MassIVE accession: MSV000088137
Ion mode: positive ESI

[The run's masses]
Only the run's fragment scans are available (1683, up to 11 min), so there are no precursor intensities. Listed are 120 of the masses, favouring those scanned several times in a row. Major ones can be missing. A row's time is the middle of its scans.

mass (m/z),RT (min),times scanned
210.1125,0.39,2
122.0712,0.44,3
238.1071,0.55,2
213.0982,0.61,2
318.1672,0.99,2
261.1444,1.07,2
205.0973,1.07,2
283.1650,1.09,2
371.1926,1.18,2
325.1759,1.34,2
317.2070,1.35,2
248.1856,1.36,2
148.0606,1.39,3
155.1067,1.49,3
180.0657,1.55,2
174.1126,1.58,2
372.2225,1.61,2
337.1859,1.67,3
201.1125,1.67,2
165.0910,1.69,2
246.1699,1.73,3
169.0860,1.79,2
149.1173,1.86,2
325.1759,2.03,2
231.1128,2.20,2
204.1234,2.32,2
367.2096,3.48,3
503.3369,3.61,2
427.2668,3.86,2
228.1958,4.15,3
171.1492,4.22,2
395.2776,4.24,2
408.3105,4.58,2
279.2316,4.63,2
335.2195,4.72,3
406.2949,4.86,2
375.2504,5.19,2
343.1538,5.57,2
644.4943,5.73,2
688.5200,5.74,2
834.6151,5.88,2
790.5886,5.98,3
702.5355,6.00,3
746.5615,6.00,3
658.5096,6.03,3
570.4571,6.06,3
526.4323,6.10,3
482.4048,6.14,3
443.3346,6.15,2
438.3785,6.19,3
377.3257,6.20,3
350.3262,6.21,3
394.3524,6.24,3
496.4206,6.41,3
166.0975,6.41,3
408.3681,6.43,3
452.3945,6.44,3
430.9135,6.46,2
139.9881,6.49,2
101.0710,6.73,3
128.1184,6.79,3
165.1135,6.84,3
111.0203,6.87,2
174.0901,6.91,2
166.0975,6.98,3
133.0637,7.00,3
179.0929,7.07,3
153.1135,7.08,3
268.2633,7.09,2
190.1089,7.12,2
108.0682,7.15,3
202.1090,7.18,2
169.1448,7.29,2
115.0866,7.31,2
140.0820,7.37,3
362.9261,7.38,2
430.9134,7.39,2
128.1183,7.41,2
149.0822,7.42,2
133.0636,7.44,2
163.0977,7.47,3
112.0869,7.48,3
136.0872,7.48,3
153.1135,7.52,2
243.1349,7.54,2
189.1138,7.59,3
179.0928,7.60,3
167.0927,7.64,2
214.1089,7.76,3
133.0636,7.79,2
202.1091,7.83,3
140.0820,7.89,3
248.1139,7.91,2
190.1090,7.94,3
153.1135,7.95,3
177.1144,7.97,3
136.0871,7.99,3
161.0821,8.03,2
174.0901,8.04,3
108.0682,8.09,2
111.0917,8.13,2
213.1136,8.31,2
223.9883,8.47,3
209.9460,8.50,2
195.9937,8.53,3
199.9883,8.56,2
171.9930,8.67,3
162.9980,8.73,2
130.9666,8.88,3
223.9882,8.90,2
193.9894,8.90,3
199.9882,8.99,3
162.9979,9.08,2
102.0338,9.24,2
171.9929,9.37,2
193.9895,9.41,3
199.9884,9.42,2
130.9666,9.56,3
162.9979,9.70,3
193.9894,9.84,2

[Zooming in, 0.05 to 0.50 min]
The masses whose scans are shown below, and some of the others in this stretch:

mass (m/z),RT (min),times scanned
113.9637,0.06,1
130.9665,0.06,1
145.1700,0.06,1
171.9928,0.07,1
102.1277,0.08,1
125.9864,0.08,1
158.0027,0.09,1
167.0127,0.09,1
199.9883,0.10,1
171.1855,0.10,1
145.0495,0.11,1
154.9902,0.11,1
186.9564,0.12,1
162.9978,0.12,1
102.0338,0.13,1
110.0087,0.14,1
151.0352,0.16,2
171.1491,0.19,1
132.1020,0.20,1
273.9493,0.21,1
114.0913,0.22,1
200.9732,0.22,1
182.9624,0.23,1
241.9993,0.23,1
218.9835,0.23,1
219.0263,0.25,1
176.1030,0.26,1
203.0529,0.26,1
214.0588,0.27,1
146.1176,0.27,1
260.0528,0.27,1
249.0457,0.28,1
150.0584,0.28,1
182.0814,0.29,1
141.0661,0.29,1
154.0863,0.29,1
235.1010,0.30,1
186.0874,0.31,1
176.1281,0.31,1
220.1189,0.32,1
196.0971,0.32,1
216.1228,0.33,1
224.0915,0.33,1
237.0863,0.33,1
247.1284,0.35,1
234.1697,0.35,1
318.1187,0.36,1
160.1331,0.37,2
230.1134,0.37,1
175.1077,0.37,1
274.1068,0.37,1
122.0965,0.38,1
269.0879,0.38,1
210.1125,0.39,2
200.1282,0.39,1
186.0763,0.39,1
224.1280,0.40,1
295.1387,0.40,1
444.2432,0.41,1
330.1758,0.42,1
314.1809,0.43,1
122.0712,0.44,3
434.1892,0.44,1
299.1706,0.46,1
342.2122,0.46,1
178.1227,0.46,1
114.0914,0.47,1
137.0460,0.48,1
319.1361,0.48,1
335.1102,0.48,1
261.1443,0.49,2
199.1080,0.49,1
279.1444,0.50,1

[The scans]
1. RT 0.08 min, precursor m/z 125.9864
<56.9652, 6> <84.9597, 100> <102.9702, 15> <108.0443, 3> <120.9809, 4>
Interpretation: Likely calcium adduct ion: CaC3H4NO2+. Estimated probability 0.65.

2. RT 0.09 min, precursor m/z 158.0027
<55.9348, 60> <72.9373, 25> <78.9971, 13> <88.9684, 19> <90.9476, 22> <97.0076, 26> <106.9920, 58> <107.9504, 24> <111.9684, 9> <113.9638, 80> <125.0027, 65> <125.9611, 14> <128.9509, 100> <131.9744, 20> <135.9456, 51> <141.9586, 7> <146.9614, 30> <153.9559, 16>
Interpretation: Reads as inorganic or metal-containing ion. Estimated probability 0.80.

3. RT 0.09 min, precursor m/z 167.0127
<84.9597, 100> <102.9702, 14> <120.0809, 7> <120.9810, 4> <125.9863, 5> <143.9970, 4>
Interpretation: Reads as inorganic or metal-containing ion. Estimated probability 0.80.

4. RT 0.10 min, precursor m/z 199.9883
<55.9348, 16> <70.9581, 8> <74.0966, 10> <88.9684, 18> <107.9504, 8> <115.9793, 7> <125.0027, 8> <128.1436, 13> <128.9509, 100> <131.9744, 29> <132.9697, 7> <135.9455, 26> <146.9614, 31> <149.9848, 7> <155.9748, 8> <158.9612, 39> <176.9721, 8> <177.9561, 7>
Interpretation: Reads as inorganic or metal-containing ion. Estimated probability 0.80.

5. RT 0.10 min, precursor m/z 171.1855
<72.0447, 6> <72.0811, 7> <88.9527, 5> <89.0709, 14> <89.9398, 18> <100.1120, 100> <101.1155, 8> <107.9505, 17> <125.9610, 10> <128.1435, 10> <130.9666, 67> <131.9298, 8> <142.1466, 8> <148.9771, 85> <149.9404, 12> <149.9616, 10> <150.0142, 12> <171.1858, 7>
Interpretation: Composition C10H23N2+; not identified further. A better scan would help confirm this. Much of the strong signal is not assigned to this ion.

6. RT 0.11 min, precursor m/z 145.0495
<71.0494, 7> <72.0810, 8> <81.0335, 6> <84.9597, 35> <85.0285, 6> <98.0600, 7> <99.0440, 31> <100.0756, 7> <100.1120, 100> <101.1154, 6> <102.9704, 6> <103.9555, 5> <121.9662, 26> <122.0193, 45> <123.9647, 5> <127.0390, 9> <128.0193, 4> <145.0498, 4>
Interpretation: Composition C6H9O4+; not identified further. Much of the strong signal is not assigned to this ion.

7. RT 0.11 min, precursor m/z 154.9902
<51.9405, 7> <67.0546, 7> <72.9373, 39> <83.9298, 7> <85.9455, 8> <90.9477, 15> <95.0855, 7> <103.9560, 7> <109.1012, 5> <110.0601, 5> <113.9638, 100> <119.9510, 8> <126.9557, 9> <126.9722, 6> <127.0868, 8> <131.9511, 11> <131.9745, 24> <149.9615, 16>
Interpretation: Reads as inorganic or metal-containing ion. Estimated probability 0.80.

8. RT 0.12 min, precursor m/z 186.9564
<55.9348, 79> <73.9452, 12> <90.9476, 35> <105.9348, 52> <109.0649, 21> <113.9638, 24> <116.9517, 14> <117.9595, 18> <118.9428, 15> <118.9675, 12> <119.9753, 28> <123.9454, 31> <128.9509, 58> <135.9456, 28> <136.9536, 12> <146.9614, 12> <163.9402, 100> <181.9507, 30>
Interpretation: Reads as inorganic or metal-containing ion. Estimated probability 0.80.

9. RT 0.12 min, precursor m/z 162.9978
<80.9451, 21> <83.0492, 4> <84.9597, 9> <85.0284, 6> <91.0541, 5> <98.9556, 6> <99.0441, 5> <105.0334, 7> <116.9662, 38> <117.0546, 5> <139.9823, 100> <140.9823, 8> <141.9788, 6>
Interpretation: Reads as inorganic or metal-containing ion. Estimated probability 0.80.

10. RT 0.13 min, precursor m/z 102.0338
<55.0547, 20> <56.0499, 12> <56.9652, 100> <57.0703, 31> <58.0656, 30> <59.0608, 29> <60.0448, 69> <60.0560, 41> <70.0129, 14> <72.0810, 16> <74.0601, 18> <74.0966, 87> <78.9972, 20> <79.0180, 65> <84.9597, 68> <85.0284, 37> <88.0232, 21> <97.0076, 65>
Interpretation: Unknown.

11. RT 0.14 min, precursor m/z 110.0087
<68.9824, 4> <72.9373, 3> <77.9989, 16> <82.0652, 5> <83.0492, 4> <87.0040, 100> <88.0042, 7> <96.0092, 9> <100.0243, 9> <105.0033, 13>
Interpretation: Likely magnesium adduct ion: MgC3H4NO2+. Estimated probability 0.94.

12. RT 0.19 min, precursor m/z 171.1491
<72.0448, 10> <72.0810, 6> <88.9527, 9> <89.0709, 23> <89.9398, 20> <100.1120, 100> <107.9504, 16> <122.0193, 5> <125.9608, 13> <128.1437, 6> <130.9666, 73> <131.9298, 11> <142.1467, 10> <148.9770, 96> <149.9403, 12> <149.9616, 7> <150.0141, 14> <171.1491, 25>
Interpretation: Likely formula C9H18N2O ([M+H]+, ion C9H19N2O+). Much of the strong signal is not assigned to this ion.

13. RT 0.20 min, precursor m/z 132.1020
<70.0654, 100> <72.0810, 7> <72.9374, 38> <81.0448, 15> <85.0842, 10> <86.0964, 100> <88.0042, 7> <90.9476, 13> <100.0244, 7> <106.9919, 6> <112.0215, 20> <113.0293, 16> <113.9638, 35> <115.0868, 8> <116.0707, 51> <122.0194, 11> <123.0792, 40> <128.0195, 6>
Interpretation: Likely formula C6H13NO2 ([M+H]+, ion C6H14NO2+). A better scan would help confirm this. Estimated probability 0.73.
Fragment ions:
70.0654 = C4H8N+ (C2H6O2 lost)
72.0810 = C4H10N+ (C2H4O2 lost)
86.0964 = C5H12N+ (CH2O2 lost)
116.0707 = C5H10NO2+ (CH4 lost)

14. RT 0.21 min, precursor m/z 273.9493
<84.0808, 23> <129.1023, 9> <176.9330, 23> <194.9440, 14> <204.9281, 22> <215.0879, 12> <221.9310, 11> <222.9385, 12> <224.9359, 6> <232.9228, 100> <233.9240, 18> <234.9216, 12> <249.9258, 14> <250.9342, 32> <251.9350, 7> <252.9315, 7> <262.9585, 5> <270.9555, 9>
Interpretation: Reads as inorganic or metal-containing ion. Estimated probability 0.80.

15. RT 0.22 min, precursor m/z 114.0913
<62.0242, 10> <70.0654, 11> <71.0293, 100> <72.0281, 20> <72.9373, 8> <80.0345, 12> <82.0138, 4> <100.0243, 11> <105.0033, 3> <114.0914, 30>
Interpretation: Likely formula C6H11NO ([M+H]+, ion C6H12NO+). Much of the strong signal is not assigned to this ion.

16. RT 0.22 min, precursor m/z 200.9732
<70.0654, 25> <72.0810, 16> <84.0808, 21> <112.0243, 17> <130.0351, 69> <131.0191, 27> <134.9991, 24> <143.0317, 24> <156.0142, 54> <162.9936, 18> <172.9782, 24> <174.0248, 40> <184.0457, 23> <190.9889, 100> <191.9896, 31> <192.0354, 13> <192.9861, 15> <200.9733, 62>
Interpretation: Likely calcium adduct ion: CaC8H3NO3+. A better scan would help confirm this. Estimated probability 0.91.

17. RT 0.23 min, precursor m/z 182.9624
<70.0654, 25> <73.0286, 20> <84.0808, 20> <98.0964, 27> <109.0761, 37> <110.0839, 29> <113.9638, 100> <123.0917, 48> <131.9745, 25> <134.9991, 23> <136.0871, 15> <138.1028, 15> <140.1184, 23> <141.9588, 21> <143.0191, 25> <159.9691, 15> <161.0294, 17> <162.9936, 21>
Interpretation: Reads as inorganic or metal-containing ion. A better scan would help confirm this. Estimated probability 0.78.

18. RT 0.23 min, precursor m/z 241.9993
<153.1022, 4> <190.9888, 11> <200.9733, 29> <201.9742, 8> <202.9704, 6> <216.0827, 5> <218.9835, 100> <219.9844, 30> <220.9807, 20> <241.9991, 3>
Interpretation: Reads as inorganic or metal-containing ion. Estimated probability 0.80.

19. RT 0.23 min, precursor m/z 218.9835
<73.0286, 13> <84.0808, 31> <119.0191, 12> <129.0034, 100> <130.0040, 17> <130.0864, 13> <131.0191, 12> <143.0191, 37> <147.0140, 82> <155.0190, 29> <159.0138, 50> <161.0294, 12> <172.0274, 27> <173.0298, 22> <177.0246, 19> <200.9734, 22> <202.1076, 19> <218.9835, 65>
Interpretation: Tentative composition C7H4N2NaO3S+. This spectrum alone may not be enough to confirm it. Much of the strong signal is not assigned to this ion.

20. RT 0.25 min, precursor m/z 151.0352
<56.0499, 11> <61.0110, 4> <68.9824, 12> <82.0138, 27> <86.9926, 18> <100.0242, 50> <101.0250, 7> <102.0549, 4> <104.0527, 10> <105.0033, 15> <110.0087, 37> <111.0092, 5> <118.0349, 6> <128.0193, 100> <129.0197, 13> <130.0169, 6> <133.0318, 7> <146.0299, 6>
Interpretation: Likely magnesium adduct ion: MgC5H7N2O2+. Estimated probability 0.79.

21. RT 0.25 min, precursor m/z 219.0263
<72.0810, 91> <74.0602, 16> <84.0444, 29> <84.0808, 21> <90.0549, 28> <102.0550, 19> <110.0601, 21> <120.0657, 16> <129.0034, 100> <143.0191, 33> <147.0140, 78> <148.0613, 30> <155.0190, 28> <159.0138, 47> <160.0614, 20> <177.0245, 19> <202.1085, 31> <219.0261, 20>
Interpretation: Fragments with one fitting formula: 102.0550 C4H8NO2+, 90.0549 C3H8NO2+, 84.0444 C4H6NO+, 74.0602 C3H8NO+.

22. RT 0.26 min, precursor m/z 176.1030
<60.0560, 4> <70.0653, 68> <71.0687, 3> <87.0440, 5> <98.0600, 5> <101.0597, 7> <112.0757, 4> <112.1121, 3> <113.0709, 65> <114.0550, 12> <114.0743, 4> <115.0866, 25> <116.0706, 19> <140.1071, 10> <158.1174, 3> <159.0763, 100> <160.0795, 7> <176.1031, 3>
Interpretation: Citrulline, C6H13N3O3, [M+H]+, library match (level 2). SMILES NC(=O)NCCCC(N)C(=O)O.
Fragment ions:
70.0653 = C4H8N+ (C2H6N2O3 lost)
113.0709 = C5H9N2O+ (CH5NO2 lost)
114.0550 = C5H8NO2+ (CH6N2O lost)
115.0866 = C5H11N2O+ (CH3NO2 lost)
116.0706 = C5H10NO2+ (CH4N2O lost)
159.0763 = C6H11N2O3+ (NH3 lost)
176.1031 = precursor

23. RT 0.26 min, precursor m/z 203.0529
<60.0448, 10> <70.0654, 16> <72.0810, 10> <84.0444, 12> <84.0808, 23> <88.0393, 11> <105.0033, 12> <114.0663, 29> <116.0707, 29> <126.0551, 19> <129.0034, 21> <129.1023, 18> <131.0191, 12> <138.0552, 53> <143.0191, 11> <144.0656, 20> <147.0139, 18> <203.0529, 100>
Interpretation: Fragments with one fitting formula: 138.0552 C7H8NO2+, 126.0551 C6H8NO2+, 84.0444 C4H6NO+, 60.0448 C2H6NO+.

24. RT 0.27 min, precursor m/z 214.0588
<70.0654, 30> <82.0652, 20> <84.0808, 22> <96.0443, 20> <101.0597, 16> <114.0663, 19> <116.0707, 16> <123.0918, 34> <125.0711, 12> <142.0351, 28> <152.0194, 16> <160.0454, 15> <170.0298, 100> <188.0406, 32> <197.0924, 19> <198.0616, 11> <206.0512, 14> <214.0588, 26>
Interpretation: Elutes with scan 22, and together they fit one molecule, C6H13N3O3, as [M+H]+ there and [M+K]+ here. The ion is then C6H13KN3O3+.

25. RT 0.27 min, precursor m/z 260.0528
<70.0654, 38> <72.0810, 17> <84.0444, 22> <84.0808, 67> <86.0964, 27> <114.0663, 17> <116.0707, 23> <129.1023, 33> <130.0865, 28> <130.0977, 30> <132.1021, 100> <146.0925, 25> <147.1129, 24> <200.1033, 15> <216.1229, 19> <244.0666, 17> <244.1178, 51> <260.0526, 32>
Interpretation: Tentative composition C6H15NO8P+. This spectrum alone may not be enough to confirm it. Estimated probability 0.74.
Ranked candidates for C6H14NO8P [M+H]+:
glycero-3-phosphoserine, NC(COP(=O)(O)OCC(O)CO)C(=O)O 46%
something else 54%
Fragment ions:
70.0654 = C4H8N+ (C2H7O8P lost)
72.0810 = C4H10N+ (C2H5O8P lost)
84.0444 = C4H6NO+
84.0808 = C5H10N+ (CH5O8P lost)
86.0964 = C5H12N+ (CH3O8P lost)
116.0707 = C5H10NO2+ (CH5O6P lost)
130.0865 = C6H12NO2+ (H3O6P lost)
260.0526 = precursor

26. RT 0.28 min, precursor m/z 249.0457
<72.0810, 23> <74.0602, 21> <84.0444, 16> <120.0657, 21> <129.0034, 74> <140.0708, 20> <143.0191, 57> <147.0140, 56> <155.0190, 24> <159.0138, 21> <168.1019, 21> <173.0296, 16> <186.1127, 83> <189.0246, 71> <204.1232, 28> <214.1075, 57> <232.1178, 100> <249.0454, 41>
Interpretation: Mass differences fit C2H4O2 to 189.0246.

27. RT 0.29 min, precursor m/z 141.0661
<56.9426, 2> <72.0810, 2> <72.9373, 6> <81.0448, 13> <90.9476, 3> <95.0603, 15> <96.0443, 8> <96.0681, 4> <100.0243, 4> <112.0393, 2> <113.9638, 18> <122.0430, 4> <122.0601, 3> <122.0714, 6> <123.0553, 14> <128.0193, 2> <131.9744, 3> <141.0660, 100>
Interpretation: Likely formula C6H8N2O2 ([M+H]+, ion C6H9N2O2+). Estimated probability 0.78.
Fragment ions:
81.0448 = C4H5N2+ (C2H4O2 lost)
95.0603 = C5H7N2+ (CH2O2 lost)
96.0443 = C5H6NO+ (CH3NO lost)
112.0393 = C5H6NO2+ (CH3N lost)
123.0553 = C6H7N2O+ (H2O lost)
141.0660 = precursor

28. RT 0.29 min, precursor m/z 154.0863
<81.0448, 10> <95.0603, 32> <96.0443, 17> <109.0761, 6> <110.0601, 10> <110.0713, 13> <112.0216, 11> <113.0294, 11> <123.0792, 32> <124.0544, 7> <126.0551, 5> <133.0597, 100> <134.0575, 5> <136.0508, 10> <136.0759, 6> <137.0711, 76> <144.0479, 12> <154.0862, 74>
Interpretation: Tentative composition C8H12NO2+. Much of the strong signal is not assigned to this ion.

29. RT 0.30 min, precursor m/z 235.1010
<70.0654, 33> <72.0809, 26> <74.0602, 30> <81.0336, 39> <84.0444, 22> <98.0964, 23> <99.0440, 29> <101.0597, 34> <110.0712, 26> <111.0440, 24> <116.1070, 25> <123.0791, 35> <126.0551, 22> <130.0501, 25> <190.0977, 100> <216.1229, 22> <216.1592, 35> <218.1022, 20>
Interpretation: Fragments with one fitting formula: 110.0712 C5H8N3+, 101.0597 C5H9O2+, 99.0440 C5H7O2+, 70.0654 C4H8N+.

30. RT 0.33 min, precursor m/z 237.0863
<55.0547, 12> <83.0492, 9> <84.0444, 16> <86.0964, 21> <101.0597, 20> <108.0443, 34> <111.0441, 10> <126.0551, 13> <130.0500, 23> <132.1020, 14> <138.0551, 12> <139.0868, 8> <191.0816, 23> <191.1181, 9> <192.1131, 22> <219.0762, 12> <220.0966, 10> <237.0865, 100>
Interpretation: Tentative composition C11H13N2O4+. Estimated probability 0.62.
Fragment ions:
55.0547 = C4H7+ (C7H6N2O4 lost)
83.0492 = C5H7O+ (C6H6N2O3 lost)
84.0444 = C4H6NO+ (C7H7NO3 lost)
101.0597 = C5H9O2+ (C6H4N2O2 lost)
108.0443 = C6H6NO+ (C5H7NO3 lost)
111.0441 = C6H7O2+ (C5H6N2O2 lost)
126.0551 = C6H8NO2+ (C5H5NO2 lost)
130.0500 = C5H8NO3+ (C6H5NO lost)
138.0551 = C7H8NO2+ (C4H5NO2 lost)
139.0868 = C7H11N2O+ (C4H2O3 lost)
191.0816 = C10H11N2O2+ (CH2O2 lost)
219.0762 = C11H11N2O3+ (H2O lost)
237.0865 = precursor

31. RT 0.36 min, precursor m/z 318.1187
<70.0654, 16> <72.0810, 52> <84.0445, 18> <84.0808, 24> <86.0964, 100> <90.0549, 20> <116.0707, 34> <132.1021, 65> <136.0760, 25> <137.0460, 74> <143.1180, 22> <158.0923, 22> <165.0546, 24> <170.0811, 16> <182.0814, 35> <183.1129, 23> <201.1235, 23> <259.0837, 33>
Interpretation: Fragments with one fitting formula: 170.0811 C8H12NO3+, 158.0923 C6H12N3O2+, 143.1180 C7H15N2O+, 137.0460 C5H5N4O+, 136.0760 C8H10NO+, 132.1021 C6H14NO2+, 116.0707 C5H10NO2+, 90.0549 C3H8NO2+, 86.0964 C5H12N+, 84.0808 C5H10N+, 84.0445 C4H6NO+, 72.0810 C4H10N+, 70.0654 C4H8N+.

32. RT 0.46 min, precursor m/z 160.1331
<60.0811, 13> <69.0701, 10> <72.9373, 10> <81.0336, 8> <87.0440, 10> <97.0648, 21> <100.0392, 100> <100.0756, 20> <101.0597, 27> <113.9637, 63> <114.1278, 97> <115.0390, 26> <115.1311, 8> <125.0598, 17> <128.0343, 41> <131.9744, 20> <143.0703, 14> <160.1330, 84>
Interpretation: Tentative composition C8H18NO2+.

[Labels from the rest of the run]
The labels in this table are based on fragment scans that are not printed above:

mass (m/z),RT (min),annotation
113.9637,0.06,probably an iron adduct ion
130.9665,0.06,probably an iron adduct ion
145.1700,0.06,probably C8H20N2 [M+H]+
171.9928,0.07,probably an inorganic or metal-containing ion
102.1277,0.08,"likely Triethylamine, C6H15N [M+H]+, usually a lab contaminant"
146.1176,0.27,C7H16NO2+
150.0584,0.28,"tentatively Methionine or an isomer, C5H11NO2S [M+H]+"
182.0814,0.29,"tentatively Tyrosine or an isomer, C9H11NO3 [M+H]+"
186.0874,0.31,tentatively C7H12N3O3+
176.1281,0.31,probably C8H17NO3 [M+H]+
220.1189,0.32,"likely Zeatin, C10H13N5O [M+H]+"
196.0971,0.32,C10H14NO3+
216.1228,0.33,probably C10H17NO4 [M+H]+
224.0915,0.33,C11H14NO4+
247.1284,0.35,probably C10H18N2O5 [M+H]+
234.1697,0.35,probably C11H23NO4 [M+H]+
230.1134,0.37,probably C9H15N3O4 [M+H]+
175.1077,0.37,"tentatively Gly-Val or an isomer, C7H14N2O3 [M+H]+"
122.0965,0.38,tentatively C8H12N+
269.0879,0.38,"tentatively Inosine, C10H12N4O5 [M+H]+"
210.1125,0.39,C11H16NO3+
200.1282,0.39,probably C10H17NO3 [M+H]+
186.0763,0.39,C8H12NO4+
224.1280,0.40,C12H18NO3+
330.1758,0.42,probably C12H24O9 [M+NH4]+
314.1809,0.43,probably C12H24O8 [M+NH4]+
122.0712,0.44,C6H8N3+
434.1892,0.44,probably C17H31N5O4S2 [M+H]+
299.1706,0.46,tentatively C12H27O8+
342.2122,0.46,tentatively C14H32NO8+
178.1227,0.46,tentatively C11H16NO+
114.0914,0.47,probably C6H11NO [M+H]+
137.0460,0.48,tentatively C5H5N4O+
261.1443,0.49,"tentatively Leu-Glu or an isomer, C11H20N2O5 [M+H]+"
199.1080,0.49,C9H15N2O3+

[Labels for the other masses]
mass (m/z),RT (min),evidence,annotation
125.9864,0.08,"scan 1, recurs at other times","probably a calcium adduct ion (perhaps background, or a peak's tail)"
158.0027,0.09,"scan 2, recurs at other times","probably an inorganic or metal-containing ion (perhaps background, or a peak's tail)"
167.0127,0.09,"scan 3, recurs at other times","probably an inorganic or metal-containing ion (perhaps background, or a peak's tail)"
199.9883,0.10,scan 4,probably an inorganic or metal-containing ion
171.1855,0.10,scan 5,probably C10H23N2+ (the spectrum may be mixed)
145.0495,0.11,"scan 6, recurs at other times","probably C6H9O4+ (the spectrum may be mixed) (perhaps background, or a peak's tail)"
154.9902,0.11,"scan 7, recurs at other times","probably an inorganic or metal-containing ion (perhaps background, or a peak's tail)"
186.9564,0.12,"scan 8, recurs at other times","probably an inorganic or metal-containing ion (perhaps background, or a peak's tail)"
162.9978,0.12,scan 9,probably an inorganic or metal-containing ion
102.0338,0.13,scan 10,no label
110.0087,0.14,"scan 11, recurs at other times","probably a magnesium adduct ion (perhaps background, or a peak's tail)"
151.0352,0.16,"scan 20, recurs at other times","probably a magnesium adduct ion (perhaps background, or a peak's tail)"
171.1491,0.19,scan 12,probably C9H18N2O [M+H]+ (the spectrum may be mixed)
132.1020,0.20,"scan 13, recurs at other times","probably C6H13NO2 [M+H]+ (perhaps background, or a peak's tail)"
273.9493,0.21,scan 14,probably an inorganic or metal-containing ion
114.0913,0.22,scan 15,probably C6H11NO [M+H]+ (the spectrum may be mixed)
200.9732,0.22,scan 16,probably a calcium adduct ion
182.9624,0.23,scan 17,probably an inorganic or metal-containing ion
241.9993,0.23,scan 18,probably an inorganic or metal-containing ion
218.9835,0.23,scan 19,tentatively C7H4N2NaO3S+ (the spectrum may be mixed)
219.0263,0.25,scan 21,no label
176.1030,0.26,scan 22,"putatively Citrulline, C6H13N3O3 [M+H]+"
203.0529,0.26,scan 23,no label
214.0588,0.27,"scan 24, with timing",probably [M+K]+ of the molecule that gives 176.1030 (putatively Citrulline)
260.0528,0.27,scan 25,tentatively C6H15NO8P+
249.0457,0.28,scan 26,no label
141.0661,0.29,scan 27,probably C6H8N2O2 [M+H]+
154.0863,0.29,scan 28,tentatively C8H12NO2+ (the spectrum may be mixed)
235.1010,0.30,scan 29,no label
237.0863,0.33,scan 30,tentatively C11H13N2O4+
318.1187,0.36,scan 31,no label
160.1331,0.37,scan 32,tentatively C8H18NO2+
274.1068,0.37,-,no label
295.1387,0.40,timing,probably [M+H-H2O]+ of the molecule that gives 330.1758 (C12H24O9)
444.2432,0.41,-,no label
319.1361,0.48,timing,probably [M+Na]+ of the molecule that gives 314.1809 (C12H24O8)
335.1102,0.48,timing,probably [M+K]+ of the molecule that gives 314.1809 (C12H24O8)
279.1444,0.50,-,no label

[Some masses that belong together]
- At 0.26 min, 2 masses probably come from one molecule, putatively Citrulline (C6H13N3O3): 176.1030 [M+H]+ and 214.0588 [M+K]+.
- At 0.42 min, 2 masses probably come from one molecule, C12H24O9: 330.1758 [M+NH4]+ and 295.1387 [M+H-H2O]+.
- At 0.43 min, 3 masses probably come from one molecule, C12H24O8: 314.1809 [M+NH4]+, 319.1361 [M+Na]+ and 335.1102 [M+K]+.